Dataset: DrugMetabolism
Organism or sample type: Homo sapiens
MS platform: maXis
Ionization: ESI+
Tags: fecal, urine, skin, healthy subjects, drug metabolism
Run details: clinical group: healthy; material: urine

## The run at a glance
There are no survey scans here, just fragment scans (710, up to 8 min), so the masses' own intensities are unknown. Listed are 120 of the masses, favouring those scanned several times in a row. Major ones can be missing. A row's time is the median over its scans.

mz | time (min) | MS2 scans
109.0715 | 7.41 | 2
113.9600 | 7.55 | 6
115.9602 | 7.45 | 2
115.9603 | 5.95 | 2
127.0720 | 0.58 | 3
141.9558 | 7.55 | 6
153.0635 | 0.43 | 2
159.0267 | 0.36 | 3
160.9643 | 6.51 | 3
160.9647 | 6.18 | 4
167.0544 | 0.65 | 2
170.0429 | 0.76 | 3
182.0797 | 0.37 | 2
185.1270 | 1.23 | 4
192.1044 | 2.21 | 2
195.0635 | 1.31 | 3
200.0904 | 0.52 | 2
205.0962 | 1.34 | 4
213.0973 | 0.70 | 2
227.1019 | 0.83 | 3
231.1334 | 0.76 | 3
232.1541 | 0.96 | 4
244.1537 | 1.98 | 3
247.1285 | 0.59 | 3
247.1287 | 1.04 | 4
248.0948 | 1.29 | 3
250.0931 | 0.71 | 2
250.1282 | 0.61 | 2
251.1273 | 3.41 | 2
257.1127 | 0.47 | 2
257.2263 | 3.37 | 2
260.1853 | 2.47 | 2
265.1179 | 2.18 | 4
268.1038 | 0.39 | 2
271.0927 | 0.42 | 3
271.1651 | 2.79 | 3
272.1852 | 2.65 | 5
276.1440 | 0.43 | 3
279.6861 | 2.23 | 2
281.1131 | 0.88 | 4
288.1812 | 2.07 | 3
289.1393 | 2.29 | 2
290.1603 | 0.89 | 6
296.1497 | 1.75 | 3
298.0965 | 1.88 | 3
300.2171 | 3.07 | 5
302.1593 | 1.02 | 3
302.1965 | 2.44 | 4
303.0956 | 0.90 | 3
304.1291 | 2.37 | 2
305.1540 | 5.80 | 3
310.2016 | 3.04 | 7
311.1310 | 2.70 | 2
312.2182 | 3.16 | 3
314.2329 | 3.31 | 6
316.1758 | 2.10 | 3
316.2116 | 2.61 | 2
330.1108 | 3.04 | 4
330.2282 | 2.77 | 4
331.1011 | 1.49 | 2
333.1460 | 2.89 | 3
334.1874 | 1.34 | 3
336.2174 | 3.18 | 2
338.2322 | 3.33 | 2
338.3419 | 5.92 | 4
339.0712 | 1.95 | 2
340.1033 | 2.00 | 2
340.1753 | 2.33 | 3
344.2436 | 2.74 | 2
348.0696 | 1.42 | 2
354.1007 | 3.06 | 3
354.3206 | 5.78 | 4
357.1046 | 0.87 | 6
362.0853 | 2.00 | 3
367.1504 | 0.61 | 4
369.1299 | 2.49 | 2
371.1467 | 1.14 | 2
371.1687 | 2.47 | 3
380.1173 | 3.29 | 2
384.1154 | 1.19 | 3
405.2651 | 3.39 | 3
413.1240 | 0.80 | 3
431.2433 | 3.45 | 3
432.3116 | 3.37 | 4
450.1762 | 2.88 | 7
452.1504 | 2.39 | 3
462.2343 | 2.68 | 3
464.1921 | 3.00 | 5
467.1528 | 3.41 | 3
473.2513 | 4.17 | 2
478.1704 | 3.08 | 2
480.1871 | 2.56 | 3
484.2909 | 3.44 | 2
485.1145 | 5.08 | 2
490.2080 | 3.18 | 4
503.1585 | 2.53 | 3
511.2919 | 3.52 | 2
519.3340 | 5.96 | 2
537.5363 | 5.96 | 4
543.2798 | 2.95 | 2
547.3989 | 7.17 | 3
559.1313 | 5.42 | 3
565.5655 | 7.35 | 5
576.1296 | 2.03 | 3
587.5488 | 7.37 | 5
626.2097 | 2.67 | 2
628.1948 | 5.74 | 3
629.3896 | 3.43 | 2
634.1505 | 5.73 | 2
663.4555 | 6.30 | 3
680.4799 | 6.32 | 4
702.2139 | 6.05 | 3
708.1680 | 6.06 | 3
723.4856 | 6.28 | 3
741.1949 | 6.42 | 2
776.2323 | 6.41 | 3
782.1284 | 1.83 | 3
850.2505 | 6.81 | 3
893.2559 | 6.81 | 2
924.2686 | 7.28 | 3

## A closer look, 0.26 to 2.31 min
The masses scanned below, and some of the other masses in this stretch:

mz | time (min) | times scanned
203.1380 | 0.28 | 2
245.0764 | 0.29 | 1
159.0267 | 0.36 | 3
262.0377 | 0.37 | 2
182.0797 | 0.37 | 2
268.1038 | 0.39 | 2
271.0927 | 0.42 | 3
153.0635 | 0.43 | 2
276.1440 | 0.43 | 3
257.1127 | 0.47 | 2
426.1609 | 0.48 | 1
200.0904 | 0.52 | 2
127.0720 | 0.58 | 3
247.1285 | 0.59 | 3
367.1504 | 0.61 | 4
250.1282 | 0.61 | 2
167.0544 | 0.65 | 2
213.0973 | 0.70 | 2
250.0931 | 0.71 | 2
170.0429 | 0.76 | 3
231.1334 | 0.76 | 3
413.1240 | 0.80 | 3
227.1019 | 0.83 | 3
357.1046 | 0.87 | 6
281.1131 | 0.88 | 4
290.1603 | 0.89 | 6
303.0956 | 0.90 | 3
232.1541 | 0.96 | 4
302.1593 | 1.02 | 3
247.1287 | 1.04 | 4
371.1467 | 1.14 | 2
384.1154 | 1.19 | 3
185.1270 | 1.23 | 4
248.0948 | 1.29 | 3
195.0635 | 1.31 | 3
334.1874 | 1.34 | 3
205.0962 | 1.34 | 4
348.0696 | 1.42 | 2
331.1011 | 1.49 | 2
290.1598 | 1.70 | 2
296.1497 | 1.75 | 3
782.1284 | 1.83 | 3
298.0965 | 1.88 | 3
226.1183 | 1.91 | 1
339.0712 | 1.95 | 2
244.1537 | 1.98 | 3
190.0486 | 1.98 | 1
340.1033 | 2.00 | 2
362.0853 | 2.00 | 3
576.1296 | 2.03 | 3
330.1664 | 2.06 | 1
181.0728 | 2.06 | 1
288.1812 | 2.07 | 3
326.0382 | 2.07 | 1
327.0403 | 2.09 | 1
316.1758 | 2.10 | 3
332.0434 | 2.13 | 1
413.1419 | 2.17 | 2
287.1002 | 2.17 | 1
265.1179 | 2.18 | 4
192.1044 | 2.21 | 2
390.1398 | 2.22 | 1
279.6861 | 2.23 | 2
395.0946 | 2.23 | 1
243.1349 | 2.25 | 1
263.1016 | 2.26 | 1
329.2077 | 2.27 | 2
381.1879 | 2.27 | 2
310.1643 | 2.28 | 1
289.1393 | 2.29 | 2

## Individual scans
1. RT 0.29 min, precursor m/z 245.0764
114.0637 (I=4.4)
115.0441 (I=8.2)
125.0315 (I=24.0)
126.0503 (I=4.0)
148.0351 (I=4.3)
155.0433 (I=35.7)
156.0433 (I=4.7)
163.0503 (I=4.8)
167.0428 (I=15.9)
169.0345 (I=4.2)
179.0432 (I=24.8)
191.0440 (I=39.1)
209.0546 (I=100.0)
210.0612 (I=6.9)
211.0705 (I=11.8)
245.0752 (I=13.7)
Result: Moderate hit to Pseudouridine, OCC1OC(c2cnc(O)nc2O)C(O)C1O; C9H12N2O6 as [M+H]+. The formula is firmer than the structure.

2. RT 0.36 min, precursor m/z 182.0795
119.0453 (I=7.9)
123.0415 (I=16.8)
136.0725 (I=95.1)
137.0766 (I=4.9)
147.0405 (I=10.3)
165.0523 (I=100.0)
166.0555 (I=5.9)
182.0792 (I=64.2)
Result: Neutral formula C9H11NO3 ([M+H]+); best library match Tyrosine, SMILES NC(Cc1ccc(O)cc1)C(=O)O. Belongs to Organic acids and derivatives / Carboxylic acids and derivatives.

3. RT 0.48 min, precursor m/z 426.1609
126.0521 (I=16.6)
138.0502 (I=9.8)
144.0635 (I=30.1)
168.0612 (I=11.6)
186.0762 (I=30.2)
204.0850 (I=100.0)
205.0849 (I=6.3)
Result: Likely formula C16H27NO12 ([M+H]+, ion C16H28NO12+). Estimated probability 0.82. Class: Organooxygen compounds.
Chance of each structure for C16H27NO12 [M+H]+:
- COC1OC(CO)C(O)C(OC2OC(C(=O)O)C(OC)C(O)C2O)C1NC(C)=O 14%
- CC(=O)NC1C(OC2C(O)C(CO)OC(O)C2OC(C)=O)OC(CO)C(O)C1O 13%
- CC(=O)NC1C(OC2C(CO)OC(O)C(OC(C)=O)C2O)OC(CO)C(O)C1O 8%
- CC(=O)NC1C(O)OC(CO)C(O)C1OC1OC(C(O)CO)C(O)C1OC(C)=O 6%
- COC(=O)C1OC(OC)C(O)C(O)C1OC1OC(CO)C(O)C(O)C1NC(C)=O 4%
- not listed 55%

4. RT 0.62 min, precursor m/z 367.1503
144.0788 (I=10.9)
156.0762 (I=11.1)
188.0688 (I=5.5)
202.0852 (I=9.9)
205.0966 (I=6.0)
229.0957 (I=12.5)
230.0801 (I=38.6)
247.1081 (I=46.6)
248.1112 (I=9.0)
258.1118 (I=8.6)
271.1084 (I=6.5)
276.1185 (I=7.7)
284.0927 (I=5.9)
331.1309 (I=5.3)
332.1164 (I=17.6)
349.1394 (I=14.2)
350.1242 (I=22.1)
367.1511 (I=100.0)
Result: C17H22N2O7, [M+H]+: Tryptophan 2-C-mannoside or an isomer (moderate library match). NC(Cc1c(C2OC(CO)C(O)C(O)C2O)[nH]c2ccccc12)C(=O)O

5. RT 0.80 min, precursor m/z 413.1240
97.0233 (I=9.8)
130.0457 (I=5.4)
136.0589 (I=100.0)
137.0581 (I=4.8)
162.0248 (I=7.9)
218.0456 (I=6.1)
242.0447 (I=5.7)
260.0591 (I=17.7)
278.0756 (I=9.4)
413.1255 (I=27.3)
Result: Likely formula C15H20N6O6S ([M+H]+, ion C15H21N6O6S+). Estimated probability 0.94. Class: 5'-deoxyribonucleosides.
Chance of each structure for C15H20N6O6S [M+H]+:
- CC(=O)NC(CSCC1OC(n2cnc3c(N)ncnc32)C(O)C1O)C(=O)O (in silico) 21%
- not listed 79%

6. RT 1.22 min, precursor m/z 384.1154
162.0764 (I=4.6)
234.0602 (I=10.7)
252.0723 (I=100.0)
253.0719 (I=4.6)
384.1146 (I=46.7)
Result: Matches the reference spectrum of S-N6-succinyladenosine. Formula C14H17N5O8, ion [M+H]+, structure C(C(=O)O)C(Nc1ncnc2c1ncn2C1OC(CO)C(O)C1O)C(=O)O. (Nucleosides, nucleotides, and analogues > Purine nucleosides)

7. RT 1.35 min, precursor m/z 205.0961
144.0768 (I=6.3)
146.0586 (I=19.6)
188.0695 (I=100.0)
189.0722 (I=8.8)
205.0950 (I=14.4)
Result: Tryptophan, C11H12N2O2, [M+H]+, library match (level 2). SMILES NC(Cc1c[nH]c2ccccc12)C(=O)O The isomer O=C(O)CNCc1c[nH]c2ccccc12 fits about as well.

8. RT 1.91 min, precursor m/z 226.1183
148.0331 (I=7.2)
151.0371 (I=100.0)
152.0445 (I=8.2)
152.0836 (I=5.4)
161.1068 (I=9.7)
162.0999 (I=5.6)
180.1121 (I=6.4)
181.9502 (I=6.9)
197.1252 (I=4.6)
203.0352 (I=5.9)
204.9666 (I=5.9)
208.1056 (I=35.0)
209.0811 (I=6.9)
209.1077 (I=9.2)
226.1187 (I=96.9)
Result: Ion C10H16N3O3+; neutral C10H15N3O3, RDBE 5; structure open.

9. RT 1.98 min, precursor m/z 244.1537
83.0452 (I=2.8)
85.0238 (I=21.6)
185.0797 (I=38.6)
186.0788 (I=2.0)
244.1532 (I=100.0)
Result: Composition C12H22NO4+; not identified further. Estimated probability 1.00.

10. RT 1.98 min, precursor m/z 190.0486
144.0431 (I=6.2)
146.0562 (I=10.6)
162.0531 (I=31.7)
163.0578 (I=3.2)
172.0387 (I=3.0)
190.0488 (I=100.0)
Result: Likely formula C10H7NO3 ([M+H]+, ion C10H8NO3+). Estimated probability 0.98. Class: Quinolines and derivatives.

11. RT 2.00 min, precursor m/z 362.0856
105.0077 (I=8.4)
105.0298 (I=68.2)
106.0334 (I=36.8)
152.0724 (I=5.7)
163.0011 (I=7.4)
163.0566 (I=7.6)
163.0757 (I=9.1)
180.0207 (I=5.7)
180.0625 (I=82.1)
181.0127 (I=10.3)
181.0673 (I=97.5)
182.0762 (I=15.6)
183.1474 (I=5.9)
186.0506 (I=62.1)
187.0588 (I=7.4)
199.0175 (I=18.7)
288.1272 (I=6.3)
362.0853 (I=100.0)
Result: Neutral losses: C6H8O6 to 186.0506. Ion formula probably C15H17NNaO8+. This ion alone may not settle the call. Estimated probability 0.78.

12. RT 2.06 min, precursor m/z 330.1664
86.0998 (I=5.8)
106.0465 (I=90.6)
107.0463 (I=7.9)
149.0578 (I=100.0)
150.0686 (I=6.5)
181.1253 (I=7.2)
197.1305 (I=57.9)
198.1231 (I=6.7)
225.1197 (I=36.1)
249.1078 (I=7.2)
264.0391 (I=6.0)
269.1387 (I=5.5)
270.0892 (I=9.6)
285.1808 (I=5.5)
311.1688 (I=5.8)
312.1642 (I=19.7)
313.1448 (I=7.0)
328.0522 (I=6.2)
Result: Ion formula probably C14H24N3O6+. This ion alone may not settle the call. Some main peaks are unassigned, so the spectrum may be mixed.

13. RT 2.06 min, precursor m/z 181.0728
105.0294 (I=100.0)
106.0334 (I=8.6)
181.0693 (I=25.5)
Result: Ion formula probably C7H9N4O2+. This scan alone may not settle the call. Some main peaks are unassigned, so the spectrum may be mixed.

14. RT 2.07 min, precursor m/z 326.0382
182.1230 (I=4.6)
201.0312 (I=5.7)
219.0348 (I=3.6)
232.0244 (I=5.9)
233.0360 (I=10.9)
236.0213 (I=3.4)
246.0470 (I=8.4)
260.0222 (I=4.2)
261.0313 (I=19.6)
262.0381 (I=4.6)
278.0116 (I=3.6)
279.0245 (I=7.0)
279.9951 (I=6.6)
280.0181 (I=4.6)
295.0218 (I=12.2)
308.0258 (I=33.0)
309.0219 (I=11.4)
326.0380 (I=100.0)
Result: Neutral losses: H2O to 308.0258, C2H6O to 279.9951. [M+H]+ of C11H11N5O3S2, probably Urothion, CSc1c(C(O)CO)sc2nc3nc(N)[nH]c(=O)c3nc12. Estimated probability 0.74.
Chance of each structure for C11H11N5O3S2 [M+H]+:
- Urothion, CSc1c(C(O)CO)sc2nc3nc(N)[nH]c(=O)c3nc12 74%
- not listed 26%

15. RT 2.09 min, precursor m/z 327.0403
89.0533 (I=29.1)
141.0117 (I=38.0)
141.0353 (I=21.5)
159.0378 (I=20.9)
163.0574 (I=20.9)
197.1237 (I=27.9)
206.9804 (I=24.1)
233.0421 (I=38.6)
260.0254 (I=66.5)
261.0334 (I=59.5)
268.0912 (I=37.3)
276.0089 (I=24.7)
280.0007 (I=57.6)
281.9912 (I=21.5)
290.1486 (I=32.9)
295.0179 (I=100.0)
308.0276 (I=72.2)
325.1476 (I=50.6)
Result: Ion formula probably C11H12N5O3S2+. The selected precursor is its M+1 isotope peak.

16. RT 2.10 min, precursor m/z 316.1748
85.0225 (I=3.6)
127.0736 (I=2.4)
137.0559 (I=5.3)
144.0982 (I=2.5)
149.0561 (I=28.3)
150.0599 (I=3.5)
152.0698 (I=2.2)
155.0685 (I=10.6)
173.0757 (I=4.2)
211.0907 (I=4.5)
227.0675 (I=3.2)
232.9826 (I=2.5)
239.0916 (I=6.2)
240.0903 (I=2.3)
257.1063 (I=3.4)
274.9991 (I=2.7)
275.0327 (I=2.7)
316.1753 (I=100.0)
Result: Ion formula probably C15H26NO6+. This scan alone may not settle the call.

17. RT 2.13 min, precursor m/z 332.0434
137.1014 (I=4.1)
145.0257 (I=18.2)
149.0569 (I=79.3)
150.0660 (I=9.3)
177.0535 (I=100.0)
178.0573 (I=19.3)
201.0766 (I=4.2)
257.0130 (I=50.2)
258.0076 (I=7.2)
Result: Ion formula probably C12H14NO8S+. Estimated probability 0.81.

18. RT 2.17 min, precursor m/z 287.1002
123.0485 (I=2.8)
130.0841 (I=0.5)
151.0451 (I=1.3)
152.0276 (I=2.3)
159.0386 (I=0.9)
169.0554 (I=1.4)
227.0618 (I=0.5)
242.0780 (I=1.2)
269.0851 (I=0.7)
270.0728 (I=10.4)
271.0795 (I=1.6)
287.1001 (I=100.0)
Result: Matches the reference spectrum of Phenylacetylglutamine. Formula C13H16N2O4, ion [M+Na]+, structure NC(=O)CCC(NC(=O)Cc1ccccc1)C(=O)O. Belongs to Organic acids and derivatives / Carboxylic acids and derivatives.

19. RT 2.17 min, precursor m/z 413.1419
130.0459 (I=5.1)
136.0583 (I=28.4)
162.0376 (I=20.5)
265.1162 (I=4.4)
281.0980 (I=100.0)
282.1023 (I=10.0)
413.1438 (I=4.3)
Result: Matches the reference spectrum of N6-Threonylcarbamoyladenosine. Formula C15H20N6O8, ion [M+H]+, structure CC(O)C(NC(=O)Nc1ncnc2c1ncn2C1OC(CO)C(O)C1O)C(=O)O.

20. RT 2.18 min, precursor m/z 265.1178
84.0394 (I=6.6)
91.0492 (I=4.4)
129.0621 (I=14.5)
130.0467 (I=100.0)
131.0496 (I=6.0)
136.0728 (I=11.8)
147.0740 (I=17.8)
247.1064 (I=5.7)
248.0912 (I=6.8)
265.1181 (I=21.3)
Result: Comes out with scan 18, and together they fit one molecule, C13H16N2O4, as [M+Na]+ there and [M+H]+ here. So this ion is probably C13H17N2O4+.

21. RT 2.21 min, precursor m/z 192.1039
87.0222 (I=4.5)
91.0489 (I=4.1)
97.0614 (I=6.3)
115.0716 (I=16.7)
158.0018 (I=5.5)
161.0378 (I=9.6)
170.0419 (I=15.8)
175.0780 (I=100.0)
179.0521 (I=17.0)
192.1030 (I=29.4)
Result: Neutral losses: NH3 to 175.0780. Ion formula probably C8H18NO2S+. Estimated probability 0.72.

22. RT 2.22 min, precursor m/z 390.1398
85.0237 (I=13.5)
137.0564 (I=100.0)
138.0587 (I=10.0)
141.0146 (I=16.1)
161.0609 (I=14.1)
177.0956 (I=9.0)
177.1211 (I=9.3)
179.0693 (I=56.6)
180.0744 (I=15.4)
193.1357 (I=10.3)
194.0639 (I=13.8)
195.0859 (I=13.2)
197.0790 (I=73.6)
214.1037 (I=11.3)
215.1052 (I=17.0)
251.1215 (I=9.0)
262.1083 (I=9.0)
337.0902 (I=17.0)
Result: Likely formula C16H20O10 ([M+NH4]+, ion C16H24NO10+). Estimated probability 0.83.

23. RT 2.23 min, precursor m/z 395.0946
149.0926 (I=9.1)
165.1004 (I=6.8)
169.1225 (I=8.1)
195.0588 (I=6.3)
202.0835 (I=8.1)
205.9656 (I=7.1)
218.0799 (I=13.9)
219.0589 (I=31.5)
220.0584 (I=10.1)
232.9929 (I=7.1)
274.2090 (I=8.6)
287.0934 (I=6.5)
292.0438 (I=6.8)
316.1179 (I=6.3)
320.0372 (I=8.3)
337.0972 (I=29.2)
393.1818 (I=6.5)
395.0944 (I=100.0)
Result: Elutes with scan 22, and the two masses fit one molecule, C16H20O10, as [M+NH4]+ there and [M+Na]+ here. That would make the ion C16H20NaO10+.

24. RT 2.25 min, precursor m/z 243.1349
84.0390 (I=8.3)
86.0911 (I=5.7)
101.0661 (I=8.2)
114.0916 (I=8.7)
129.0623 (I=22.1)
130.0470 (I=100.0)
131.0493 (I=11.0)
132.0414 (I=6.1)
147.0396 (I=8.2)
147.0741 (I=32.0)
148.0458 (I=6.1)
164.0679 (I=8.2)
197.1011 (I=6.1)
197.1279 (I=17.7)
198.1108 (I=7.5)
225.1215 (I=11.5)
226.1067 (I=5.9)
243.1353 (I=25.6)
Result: Neutral losses: CH2O2 to 197.1279. Likely formula C11H18N2O4 ([M+H]+, ion C11H19N2O4+). Some main peaks are unassigned, so the spectrum may be mixed.

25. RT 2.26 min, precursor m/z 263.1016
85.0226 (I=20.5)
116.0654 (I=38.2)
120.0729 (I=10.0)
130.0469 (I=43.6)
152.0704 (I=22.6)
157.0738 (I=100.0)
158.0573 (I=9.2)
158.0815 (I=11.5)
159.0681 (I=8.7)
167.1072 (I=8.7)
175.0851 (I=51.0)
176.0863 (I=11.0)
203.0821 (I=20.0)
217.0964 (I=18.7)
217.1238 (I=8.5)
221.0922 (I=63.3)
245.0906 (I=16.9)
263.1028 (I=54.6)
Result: Likely formula C13H14N2O4 ([M+H]+, ion C13H15N2O4+). Estimated probability 0.71.
Chance of each structure for C13H14N2O4 [M+H]+:
- 2-acetamido-3-(1-hydroxyindol-3-yl)propanoic acid, CC(=O)NC(Cc1cn(O)c2ccccc12)C(=O)O 7%
- CC(=O)N1C(C(=O)O)CC2(O)c3ccccc3NC12 4%
- not listed 89%

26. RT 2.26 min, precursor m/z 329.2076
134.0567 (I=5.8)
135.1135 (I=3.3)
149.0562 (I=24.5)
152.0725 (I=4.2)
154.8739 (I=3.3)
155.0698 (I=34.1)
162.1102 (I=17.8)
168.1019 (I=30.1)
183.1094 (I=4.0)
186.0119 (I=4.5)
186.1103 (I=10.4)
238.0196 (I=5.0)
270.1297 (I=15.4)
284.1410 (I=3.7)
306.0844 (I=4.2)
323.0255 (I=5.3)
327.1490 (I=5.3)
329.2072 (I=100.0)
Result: Ion formula probably C16H29N2O5+. This scan alone may not settle the call. Estimated probability 0.76.
Chance of each structure for C16H28N2O5 [M+H]+:
- C[N+](C)(C)CC(CC(=O)[O-])OC(=O)CCC(=O)N1CCCCC1 (in silico) 10%
- not listed 90%

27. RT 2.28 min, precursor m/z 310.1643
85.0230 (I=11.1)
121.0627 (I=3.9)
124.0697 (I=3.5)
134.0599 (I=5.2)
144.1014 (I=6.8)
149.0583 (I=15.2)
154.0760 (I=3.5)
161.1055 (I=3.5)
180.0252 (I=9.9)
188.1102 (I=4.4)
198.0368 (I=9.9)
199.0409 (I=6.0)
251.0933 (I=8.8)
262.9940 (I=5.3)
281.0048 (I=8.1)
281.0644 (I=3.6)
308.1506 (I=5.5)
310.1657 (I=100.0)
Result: Ion formula probably C16H24NO5+. This scan alone may not settle the call.

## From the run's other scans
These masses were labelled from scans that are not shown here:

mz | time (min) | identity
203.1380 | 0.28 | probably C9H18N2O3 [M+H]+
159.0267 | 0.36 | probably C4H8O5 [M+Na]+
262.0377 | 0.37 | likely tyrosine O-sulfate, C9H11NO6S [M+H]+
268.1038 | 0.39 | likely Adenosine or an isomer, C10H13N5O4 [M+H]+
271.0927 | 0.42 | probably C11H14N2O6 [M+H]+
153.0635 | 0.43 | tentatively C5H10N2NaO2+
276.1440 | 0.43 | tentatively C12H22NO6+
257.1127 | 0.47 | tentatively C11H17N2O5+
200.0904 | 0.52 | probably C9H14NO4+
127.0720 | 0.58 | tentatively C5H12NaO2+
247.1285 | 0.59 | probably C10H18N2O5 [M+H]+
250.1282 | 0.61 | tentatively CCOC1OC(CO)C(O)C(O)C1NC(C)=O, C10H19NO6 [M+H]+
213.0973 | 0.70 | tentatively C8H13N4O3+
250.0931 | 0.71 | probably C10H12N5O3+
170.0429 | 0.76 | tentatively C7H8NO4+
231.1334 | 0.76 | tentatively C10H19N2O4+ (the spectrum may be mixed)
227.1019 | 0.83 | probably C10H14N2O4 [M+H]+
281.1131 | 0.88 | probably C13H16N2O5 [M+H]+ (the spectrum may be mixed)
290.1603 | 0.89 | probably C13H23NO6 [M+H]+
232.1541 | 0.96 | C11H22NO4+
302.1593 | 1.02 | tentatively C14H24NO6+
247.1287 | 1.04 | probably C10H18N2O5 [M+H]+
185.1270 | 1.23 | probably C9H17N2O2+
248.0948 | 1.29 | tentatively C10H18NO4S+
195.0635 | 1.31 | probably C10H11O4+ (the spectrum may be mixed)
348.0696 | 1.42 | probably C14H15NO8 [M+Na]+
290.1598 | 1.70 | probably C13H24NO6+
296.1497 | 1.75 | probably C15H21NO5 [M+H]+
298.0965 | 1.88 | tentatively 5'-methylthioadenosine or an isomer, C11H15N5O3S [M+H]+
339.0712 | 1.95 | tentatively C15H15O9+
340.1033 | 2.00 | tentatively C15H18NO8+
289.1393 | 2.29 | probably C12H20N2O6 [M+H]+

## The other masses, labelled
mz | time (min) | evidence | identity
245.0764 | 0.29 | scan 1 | tentatively Pseudouridine or an isomer, C9H12N2O6 [M+H]+
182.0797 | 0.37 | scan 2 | putatively Tyrosine, C9H11NO3 [M+H]+
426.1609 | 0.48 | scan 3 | probably C16H27NO12 [M+H]+
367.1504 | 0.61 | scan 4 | tentatively Tryptophan 2-C-mannoside or an isomer, C17H22N2O7 [M+H]+
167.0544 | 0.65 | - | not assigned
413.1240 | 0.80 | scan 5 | probably C15H20N6O6S [M+H]+
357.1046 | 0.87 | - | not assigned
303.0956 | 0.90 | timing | probably [M+Na]+ of the molecule that gives 281.1131 (C13H16N2O5)
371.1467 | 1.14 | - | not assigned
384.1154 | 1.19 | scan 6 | putatively S-N6-succinyladenosine, C14H17N5O8 [M+H]+
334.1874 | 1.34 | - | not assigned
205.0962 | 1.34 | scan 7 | putatively Tryptophan or an isomer, C11H12N2O2 [M+H]+
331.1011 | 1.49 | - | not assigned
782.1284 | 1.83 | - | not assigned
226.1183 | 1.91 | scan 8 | C10H16N3O3+
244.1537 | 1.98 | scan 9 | C12H22NO4+
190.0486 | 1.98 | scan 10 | probably C10H7NO3 [M+H]+
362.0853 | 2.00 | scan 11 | tentatively C15H17NNaO8+
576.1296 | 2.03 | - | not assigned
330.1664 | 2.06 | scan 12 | tentatively C14H24N3O6+ (the spectrum may be mixed)
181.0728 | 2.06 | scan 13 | tentatively C7H9N4O2+ (the spectrum may be mixed)
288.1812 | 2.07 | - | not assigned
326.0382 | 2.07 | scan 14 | likely Urothion, C11H11N5O3S2 [M+H]+
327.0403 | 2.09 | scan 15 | perhaps an isotope peak of C11H12N5O3S2+
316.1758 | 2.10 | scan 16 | tentatively C15H26NO6+
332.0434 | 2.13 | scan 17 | tentatively C12H14NO8S+
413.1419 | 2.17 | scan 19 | putatively N6-Threonylcarbamoyladenosine, C15H20N6O8 [M+H]+
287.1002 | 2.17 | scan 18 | putatively Phenylacetylglutamine, C13H16N2O4 [M+Na]+
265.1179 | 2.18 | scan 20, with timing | probably [M+H]+ of the molecule that gives 287.1002 (putatively Phenylacetylglutamine)
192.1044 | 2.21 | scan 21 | tentatively C8H18NO2S+
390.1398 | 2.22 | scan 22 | probably C16H20O10 [M+NH4]+
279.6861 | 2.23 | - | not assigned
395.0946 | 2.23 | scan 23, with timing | probably [M+Na]+ of the molecule that gives 390.1398 (C16H20O10)
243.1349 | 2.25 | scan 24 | probably C11H18N2O4 [M+H]+ (the spectrum may be mixed)
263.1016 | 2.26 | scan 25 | probably C13H14N2O4 [M+H]+
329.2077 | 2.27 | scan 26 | tentatively C16H29N2O5+
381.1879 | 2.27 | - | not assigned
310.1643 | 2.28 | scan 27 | tentatively C16H24NO5+

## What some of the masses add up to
- At 0.88 min, 2 masses probably come from one molecule, C13H16N2O5: 281.1131 [M+H]+ and 303.0956 [M+Na]+.
- At 2.17 min, 2 masses probably come from one molecule, putatively Phenylacetylglutamine (C13H16N2O4): 287.1002 [M+Na]+ and 265.1179 [M+H]+.
- At 2.22 min, 2 masses probably come from one molecule, C16H20O10: 390.1398 [M+NH4]+ and 395.0946 [M+Na]+.